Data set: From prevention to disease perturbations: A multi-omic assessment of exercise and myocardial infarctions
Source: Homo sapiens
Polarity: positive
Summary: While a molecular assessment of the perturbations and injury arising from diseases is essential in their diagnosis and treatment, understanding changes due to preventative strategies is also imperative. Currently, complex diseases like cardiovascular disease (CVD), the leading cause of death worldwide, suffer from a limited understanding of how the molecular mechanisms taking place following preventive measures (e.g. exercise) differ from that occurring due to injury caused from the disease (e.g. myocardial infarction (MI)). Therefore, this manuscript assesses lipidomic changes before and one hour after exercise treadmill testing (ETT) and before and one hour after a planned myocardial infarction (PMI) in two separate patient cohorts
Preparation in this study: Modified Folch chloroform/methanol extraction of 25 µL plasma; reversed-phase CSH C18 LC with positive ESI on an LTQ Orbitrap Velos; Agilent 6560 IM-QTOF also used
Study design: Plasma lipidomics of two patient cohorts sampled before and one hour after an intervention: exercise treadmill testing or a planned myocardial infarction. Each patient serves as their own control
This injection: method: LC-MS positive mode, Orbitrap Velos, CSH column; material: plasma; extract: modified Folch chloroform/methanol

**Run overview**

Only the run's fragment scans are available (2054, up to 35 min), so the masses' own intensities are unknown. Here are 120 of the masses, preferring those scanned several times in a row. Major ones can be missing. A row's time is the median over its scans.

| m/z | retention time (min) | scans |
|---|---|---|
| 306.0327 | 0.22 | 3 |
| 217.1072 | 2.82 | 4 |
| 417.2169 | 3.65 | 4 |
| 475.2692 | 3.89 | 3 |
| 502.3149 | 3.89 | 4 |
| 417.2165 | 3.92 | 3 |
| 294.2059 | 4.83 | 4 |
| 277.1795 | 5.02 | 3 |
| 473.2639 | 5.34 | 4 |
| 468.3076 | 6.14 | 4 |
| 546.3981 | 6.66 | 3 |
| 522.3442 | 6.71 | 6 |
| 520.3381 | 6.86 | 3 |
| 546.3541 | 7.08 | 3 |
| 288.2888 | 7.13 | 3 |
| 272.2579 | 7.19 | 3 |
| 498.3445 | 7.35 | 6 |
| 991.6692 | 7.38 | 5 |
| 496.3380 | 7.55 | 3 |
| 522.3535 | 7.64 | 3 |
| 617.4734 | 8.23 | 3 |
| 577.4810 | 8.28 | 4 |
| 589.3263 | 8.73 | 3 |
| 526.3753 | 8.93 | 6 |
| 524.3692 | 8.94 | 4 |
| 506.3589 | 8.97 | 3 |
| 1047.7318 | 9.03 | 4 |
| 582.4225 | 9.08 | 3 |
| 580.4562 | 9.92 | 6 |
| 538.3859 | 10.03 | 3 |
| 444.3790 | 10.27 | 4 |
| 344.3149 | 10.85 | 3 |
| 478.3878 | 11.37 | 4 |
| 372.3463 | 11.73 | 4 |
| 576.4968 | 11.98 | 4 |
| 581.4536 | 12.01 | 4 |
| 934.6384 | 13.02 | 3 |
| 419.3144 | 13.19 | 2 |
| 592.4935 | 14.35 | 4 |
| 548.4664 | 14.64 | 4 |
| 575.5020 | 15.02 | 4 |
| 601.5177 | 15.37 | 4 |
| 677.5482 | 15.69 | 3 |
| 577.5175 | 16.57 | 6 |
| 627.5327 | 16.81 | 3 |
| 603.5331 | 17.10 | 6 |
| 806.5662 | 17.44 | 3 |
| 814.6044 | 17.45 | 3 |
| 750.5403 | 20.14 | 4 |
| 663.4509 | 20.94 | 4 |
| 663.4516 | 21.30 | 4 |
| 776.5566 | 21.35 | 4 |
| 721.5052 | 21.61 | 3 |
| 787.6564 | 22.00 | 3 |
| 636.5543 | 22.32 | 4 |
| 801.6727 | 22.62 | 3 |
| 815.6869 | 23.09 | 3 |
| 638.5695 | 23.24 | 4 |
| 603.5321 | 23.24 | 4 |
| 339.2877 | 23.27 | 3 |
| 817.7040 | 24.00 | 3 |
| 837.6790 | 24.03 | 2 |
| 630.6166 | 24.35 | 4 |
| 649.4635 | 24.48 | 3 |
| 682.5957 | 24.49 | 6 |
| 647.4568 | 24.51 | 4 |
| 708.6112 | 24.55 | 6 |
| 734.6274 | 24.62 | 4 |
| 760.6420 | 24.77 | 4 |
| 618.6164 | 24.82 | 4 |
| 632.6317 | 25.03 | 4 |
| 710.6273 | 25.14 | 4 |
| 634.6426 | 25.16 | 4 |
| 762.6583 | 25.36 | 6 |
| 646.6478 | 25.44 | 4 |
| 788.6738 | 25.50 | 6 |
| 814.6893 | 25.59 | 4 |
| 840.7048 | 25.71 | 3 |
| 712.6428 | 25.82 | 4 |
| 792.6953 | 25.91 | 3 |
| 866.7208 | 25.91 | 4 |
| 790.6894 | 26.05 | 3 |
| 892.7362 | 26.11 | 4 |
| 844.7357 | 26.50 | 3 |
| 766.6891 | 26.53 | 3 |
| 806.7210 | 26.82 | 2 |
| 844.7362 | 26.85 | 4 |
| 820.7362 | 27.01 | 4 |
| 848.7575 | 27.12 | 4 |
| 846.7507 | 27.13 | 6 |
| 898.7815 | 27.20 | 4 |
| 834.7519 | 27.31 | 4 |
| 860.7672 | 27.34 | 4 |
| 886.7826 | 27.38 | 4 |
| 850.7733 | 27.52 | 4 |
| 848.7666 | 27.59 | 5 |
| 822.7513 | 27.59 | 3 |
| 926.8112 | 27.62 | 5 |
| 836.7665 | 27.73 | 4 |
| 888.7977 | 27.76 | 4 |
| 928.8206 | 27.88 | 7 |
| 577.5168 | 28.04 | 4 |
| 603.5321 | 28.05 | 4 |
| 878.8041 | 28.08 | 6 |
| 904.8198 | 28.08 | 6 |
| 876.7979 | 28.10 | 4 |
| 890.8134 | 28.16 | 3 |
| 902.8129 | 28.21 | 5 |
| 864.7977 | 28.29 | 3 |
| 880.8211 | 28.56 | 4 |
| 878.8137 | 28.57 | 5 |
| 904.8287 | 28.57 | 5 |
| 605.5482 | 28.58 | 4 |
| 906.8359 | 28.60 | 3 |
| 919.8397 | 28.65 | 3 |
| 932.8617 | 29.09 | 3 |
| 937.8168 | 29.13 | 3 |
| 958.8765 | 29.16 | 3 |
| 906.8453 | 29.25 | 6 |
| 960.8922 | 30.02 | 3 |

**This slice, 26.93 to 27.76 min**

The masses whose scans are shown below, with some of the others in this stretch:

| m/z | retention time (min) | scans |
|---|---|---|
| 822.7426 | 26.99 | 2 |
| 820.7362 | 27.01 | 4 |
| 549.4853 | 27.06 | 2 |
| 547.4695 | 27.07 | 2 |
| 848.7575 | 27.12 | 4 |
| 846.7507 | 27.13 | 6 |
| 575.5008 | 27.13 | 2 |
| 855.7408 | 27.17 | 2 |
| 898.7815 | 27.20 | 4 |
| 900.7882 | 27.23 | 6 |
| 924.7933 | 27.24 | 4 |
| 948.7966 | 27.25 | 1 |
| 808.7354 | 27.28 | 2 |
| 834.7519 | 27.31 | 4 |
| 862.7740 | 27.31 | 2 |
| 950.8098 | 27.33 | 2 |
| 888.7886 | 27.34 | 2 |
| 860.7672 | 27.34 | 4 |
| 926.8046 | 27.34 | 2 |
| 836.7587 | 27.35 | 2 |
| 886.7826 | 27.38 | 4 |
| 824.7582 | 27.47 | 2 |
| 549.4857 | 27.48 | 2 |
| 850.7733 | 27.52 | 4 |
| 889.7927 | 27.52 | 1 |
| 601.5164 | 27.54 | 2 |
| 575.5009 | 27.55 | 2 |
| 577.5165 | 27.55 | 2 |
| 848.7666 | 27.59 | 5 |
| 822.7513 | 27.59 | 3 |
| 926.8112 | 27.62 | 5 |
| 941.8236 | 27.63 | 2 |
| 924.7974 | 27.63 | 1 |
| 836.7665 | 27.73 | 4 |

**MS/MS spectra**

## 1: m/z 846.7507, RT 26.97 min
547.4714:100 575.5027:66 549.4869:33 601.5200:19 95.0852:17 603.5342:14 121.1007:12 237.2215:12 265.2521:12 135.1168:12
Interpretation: [M+NH4]+ of TG 50:3, C53H96O6 (rule-based lipid annotation).
Peak formulas, by exact mass: 95.0852 C7H11+; 121.1007 C9H13+; 135.1168 C10H15+; 237.2215 C16H29O+; 265.2521 C18H33O+; 547.4714 C35H63O4+; 549.4869 C35H65O4+; 575.5027 C37H67O4+; 601.5200 C39H69O4+; 603.5342 C39H71O4+

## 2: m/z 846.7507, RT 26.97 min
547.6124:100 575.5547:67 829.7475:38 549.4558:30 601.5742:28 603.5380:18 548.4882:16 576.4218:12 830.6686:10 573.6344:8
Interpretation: Tentative composition C53H100NO6+.

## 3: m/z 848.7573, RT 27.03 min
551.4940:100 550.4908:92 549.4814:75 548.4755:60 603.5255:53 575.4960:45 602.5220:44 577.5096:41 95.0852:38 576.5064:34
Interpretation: Ion formula C53H100NO6+; adduct and structure open. The selected precursor is its M+2 isotope peak.

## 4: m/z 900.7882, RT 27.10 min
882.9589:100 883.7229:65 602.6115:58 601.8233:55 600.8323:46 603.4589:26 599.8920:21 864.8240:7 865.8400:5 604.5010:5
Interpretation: Ion formula C57H104NO6+; adduct and structure open. The selected precursor is its M+2 isotope peak.

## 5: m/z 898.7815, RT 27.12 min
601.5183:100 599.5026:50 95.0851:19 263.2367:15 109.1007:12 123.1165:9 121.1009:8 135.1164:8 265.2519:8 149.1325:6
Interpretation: triacylglycerol; TG 54:5; C57H100O6; [M+NH4]+.
Peak formulas, by exact mass: 95.0851 C7H11+; 109.1007 C8H13+; 121.1009 C9H13+; 123.1165 C9H15+; 135.1164 C10H15+; 149.1325 C11H17+; 263.2367 C18H31O+; 265.2519 C18H33O+; 599.5026 C39H67O4+; 601.5183 C39H69O4+

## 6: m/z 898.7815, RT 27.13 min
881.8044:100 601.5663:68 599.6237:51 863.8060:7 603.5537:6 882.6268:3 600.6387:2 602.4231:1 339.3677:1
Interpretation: Tentative composition C57H104NO6+. This scan alone may not settle the call.

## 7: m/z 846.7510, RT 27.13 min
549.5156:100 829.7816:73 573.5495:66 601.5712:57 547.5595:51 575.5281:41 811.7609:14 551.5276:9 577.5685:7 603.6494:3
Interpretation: Ion formula C53H100NO6+; adduct and structure open. This scan alone may not settle the call.

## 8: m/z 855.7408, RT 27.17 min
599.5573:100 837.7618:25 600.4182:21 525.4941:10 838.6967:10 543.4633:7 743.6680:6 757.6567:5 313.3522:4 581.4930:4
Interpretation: Tentative composition C55H99O6+.

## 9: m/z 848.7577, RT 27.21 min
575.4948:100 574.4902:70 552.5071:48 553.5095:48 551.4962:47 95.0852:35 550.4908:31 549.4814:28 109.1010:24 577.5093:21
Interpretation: Tentative composition C53H100NO6+. The selected precursor is its M+2 isotope peak.

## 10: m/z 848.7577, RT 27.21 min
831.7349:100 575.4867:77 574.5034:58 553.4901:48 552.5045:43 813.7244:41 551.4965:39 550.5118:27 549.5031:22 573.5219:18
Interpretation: Tentative composition C53H100NO6+. The selected precursor is its M+2 isotope peak.

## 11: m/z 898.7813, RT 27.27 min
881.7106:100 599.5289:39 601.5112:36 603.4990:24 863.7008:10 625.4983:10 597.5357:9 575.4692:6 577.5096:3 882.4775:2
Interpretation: Ion formula C57H104NO6+; adduct and structure open. This scan alone may not settle the call. Some main peaks are unassigned, so the spectrum may be mixed.

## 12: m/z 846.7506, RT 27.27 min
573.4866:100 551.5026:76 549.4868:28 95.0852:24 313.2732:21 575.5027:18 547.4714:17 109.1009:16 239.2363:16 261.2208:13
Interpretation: Level 3: TG 50:3 | C53H96O6 | [M+NH4]+.
Peak formulas, by exact mass: 95.0852 C7H11+; 109.1009 C8H13+; 239.2363 C16H31O+; 261.2208 C18H29O+; 313.2732 C19H37O3+; 547.4714 C35H63O4+; 549.4868 C35H65O4+; 551.5026 C35H67O4+; 573.4866 C37H65O4+; 575.5027 C37H67O4+

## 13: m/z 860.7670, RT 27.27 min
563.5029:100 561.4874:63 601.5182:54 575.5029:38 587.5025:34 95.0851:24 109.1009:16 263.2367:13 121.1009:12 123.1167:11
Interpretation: triacylglycerol; TG 51:3; C54H98O6; [M+NH4]+.
Peak formulas, by exact mass: 95.0851 C7H11+; 109.1009 C8H13+; 121.1009 C9H13+; 123.1167 C9H15+; 263.2367 C18H31O+; 561.4874 C36H65O4+; 563.5029 C36H67O4+; 575.5029 C37H67O4+; 587.5025 C38H67O4+; 601.5182 C39H69O4+

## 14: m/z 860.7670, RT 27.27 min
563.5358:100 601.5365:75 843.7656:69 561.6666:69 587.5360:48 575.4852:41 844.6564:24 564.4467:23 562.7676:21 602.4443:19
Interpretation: Ion formula C54H102NO6+; adduct and structure open.

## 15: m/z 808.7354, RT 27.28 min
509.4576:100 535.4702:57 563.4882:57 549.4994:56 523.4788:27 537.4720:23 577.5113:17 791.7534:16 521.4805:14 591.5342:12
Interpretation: Ion formula C50H98NO6+; adduct and structure open.
Peak formulas, by exact mass: 509.4576 C32H61O4+; 535.4702 C34H63O4+; 563.4882 C35H65NO4+•; 591.5342 C38H71O4+

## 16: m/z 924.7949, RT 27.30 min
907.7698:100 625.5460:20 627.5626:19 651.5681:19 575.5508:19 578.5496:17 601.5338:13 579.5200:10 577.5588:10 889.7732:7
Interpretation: Tentative composition C59H106NO6+.
Peak formulas, by exact mass: 578.5496 C37H72NO3+; 651.5681 C44H75O3+; 907.7698 C59H103O6+ (loss of NH3)

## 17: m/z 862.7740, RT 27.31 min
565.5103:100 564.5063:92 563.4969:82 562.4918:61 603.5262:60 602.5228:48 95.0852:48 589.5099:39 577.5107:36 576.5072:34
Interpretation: Tentative composition C54H102NO6+. The selected precursor is its M+2 isotope peak.

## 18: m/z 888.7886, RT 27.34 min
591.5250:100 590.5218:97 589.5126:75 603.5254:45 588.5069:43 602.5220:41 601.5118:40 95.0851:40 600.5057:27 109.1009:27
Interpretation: Ion formula C56H104NO6+; adduct and structure open. The selected precursor is its M+2 isotope peak.

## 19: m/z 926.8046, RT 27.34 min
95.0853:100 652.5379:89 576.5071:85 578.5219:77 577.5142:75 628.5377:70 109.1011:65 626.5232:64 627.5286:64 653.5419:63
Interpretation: Tentative composition C59H106NO6+.

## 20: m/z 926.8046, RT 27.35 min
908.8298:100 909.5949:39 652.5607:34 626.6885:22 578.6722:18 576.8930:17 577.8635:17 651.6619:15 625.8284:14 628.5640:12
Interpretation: Tentative composition C59H106NO6+. The selected precursor is its M+2 isotope peak.

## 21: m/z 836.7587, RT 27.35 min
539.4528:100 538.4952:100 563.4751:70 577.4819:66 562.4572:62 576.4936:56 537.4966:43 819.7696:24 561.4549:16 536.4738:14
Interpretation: Tentative composition C52H100NO6+. The selected precursor is its M+2 isotope peak.

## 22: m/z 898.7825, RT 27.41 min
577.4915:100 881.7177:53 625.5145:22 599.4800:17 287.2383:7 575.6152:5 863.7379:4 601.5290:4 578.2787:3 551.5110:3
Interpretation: Ion formula C57H104NO6+; adduct and structure open. This scan alone may not settle the call. Some main peaks are unassigned, so the spectrum may be mixed.

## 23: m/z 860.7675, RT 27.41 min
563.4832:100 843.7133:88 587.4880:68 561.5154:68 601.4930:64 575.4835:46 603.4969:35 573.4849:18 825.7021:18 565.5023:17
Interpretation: Tentative composition C54H102NO6+. Some main peaks are unassigned, so the spectrum may be mixed.

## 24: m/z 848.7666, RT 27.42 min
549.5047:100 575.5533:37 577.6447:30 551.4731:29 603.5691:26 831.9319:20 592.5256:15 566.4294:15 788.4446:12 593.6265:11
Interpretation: Tentative composition C53H102NO6+.

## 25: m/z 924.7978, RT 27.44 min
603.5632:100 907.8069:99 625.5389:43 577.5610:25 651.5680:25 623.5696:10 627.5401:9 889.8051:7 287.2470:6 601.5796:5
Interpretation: Ion formula C59H106NO6+; adduct and structure open. This scan alone may not settle the call.

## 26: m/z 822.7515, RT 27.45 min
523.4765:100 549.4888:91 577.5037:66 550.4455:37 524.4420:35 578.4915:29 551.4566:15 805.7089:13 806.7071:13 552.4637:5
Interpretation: Ion formula C51H100NO6+; adduct and structure open.
Peak formulas, by exact mass: 549.4888 C35H65O4+; 552.4637 C33H62NO5+; 577.5037 C36H67NO4+•; 578.4915 C36H66O5+•

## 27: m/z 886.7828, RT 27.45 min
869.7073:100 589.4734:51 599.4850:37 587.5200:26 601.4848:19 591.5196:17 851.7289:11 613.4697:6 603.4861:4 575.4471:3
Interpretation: Tentative composition C56H104NO6+. This scan alone may not settle the call.

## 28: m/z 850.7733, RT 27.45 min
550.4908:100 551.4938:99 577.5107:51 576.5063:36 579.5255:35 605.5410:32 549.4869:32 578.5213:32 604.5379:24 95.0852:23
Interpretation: Tentative composition C53H102NO6+. The selected precursor is its M+2 isotope peak.

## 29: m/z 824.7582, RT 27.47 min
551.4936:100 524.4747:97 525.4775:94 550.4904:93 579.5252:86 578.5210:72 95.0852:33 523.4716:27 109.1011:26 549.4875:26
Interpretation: Tentative composition C51H100NO6+. The selected precursor is its M+2 isotope peak.

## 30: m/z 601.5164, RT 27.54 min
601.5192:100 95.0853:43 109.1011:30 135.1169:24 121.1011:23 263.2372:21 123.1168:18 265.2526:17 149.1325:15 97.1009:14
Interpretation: C39H69O4+; most likely C39H70O5 as [M+H-H2O]+. No structure assigned.
Peak formulas, by exact mass: 95.0853 C7H11+; 97.1009 C7H13+; 109.1011 C8H13+; 121.1011 C9H13+; 123.1168 C9H15+; 135.1169 C10H15+; 149.1325 C11H17+; 263.2372 C18H31O+; 265.2526 C18H33O+; 601.5192 precursor

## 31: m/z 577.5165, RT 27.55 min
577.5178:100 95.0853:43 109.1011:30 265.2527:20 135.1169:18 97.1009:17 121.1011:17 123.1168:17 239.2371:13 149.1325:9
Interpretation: Ion formula C37H69O4+; adduct and structure open. Likely class: Glycerolipids.
Peak formulas, by exact mass: 95.0853 C7H11+; 97.1009 C7H13+; 109.1011 C8H13+; 121.1011 C9H13+; 123.1168 C9H15+; 135.1169 C10H15+; 149.1325 C11H17+; 239.2371 C16H31O+; 265.2527 C18H33O+; 577.5178 precursor

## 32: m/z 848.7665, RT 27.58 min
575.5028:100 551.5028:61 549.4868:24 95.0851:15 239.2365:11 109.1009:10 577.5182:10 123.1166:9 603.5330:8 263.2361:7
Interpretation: [M+NH4]+ of TG 50:2, C53H98O6 (rule-based lipid annotation).
Peak formulas, by exact mass: 95.0851 C7H11+; 109.1009 C8H13+; 123.1166 C9H15+; 239.2365 C16H31O+; 263.2361 C18H31O+; 549.4868 C35H65O4+; 551.5028 C35H67O4+; 575.5028 C37H67O4+; 577.5182 C37H69O4+; 603.5330 C39H71O4+

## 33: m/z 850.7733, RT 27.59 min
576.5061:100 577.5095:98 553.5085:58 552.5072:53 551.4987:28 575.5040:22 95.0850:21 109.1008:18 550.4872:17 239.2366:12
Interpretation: Ion formula C53H102NO6+; adduct and structure open. The selected precursor is its M+2 isotope peak.

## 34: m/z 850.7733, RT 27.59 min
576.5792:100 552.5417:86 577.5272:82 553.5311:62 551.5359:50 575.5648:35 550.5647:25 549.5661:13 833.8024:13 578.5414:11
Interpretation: Ion formula C53H102NO6+; adduct and structure open. The selected precursor is its M+2 isotope peak.

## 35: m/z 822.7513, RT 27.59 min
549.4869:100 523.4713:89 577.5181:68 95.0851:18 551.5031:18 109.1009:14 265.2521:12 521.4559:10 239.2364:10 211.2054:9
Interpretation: Level 3: TG 48:1 | C51H96O6 | [M+NH4]+.
Peak formulas, by exact mass: 95.0851 C7H11+; 109.1009 C8H13+; 211.2054 C14H27O+; 239.2364 C16H31O+; 265.2521 C18H33O+; 521.4559 C33H61O4+; 523.4713 C33H63O4+; 549.4869 C35H65O4+; 551.5031 C35H67O4+; 577.5181 C37H69O4+

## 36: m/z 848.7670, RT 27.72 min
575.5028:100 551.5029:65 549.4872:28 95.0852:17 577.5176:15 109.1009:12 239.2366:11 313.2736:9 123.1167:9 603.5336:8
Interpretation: Lipid: TG 50:2 (C53H98O6, [M+NH4]+).
Peak formulas, by exact mass: 95.0852 C7H11+; 109.1009 C8H13+; 123.1167 C9H15+; 239.2366 C16H31O+; 313.2736 C19H37O3+; 549.4872 C35H65O4+; 551.5029 C35H67O4+; 575.5028 C37H67O4+; 577.5176 C37H69O4+; 603.5336 C39H71O4+

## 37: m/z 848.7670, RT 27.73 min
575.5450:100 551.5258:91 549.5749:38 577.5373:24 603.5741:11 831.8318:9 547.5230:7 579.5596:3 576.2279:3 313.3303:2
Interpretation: Ion formula C53H102NO6+; adduct and structure open. This scan alone may not settle the call.

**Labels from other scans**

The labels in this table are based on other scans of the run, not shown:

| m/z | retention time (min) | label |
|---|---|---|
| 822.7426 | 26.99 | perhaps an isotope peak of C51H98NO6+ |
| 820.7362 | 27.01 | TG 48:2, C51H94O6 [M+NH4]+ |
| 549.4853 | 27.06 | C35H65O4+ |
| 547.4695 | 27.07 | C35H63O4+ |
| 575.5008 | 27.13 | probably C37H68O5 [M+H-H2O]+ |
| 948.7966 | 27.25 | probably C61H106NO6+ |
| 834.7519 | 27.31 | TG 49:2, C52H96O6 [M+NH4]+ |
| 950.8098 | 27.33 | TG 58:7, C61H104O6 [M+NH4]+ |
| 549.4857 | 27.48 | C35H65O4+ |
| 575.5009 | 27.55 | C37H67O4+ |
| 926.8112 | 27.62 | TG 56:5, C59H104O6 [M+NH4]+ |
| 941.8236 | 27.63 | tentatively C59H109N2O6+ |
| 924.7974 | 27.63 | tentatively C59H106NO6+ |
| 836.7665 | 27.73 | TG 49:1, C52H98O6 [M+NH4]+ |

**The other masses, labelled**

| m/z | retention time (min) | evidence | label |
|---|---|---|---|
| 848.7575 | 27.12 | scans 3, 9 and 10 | perhaps an isotope peak of C53H100NO6+ |
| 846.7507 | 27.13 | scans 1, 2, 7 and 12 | TG 50:3, C53H96O6 [M+NH4]+ |
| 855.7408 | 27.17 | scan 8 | tentatively C55H99O6+ |
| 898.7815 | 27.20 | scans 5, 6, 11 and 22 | TG 54:5, C57H100O6 [M+NH4]+ |
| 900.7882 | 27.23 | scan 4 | perhaps an isotope peak of C57H104NO6+ |
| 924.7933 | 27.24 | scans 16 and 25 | tentatively C59H106NO6+ |
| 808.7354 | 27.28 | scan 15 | C50H98NO6+ |
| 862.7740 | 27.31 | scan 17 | perhaps an isotope peak of C54H102NO6+ |
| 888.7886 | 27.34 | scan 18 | perhaps an isotope peak of C56H104NO6+ |
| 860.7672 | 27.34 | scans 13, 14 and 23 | TG 51:3, C54H98O6 [M+NH4]+ |
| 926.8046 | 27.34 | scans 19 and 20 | perhaps an isotope peak of C59H106NO6+ |
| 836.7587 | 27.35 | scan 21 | perhaps an isotope peak of C52H100NO6+ |
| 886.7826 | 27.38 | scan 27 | tentatively C56H104NO6+ |
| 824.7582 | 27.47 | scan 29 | perhaps an isotope peak of C51H100NO6+ |
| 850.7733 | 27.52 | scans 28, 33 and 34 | perhaps an isotope peak of C53H102NO6+ |
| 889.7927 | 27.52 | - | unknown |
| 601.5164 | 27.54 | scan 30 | probably C39H70O5 [M+H-H2O]+ |
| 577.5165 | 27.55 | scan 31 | C37H69O4+ |
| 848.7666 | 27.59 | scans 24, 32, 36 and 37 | TG 50:2, C53H98O6 [M+NH4]+ |
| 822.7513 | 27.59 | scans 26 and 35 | TG 48:1, C51H96O6 [M+NH4]+ |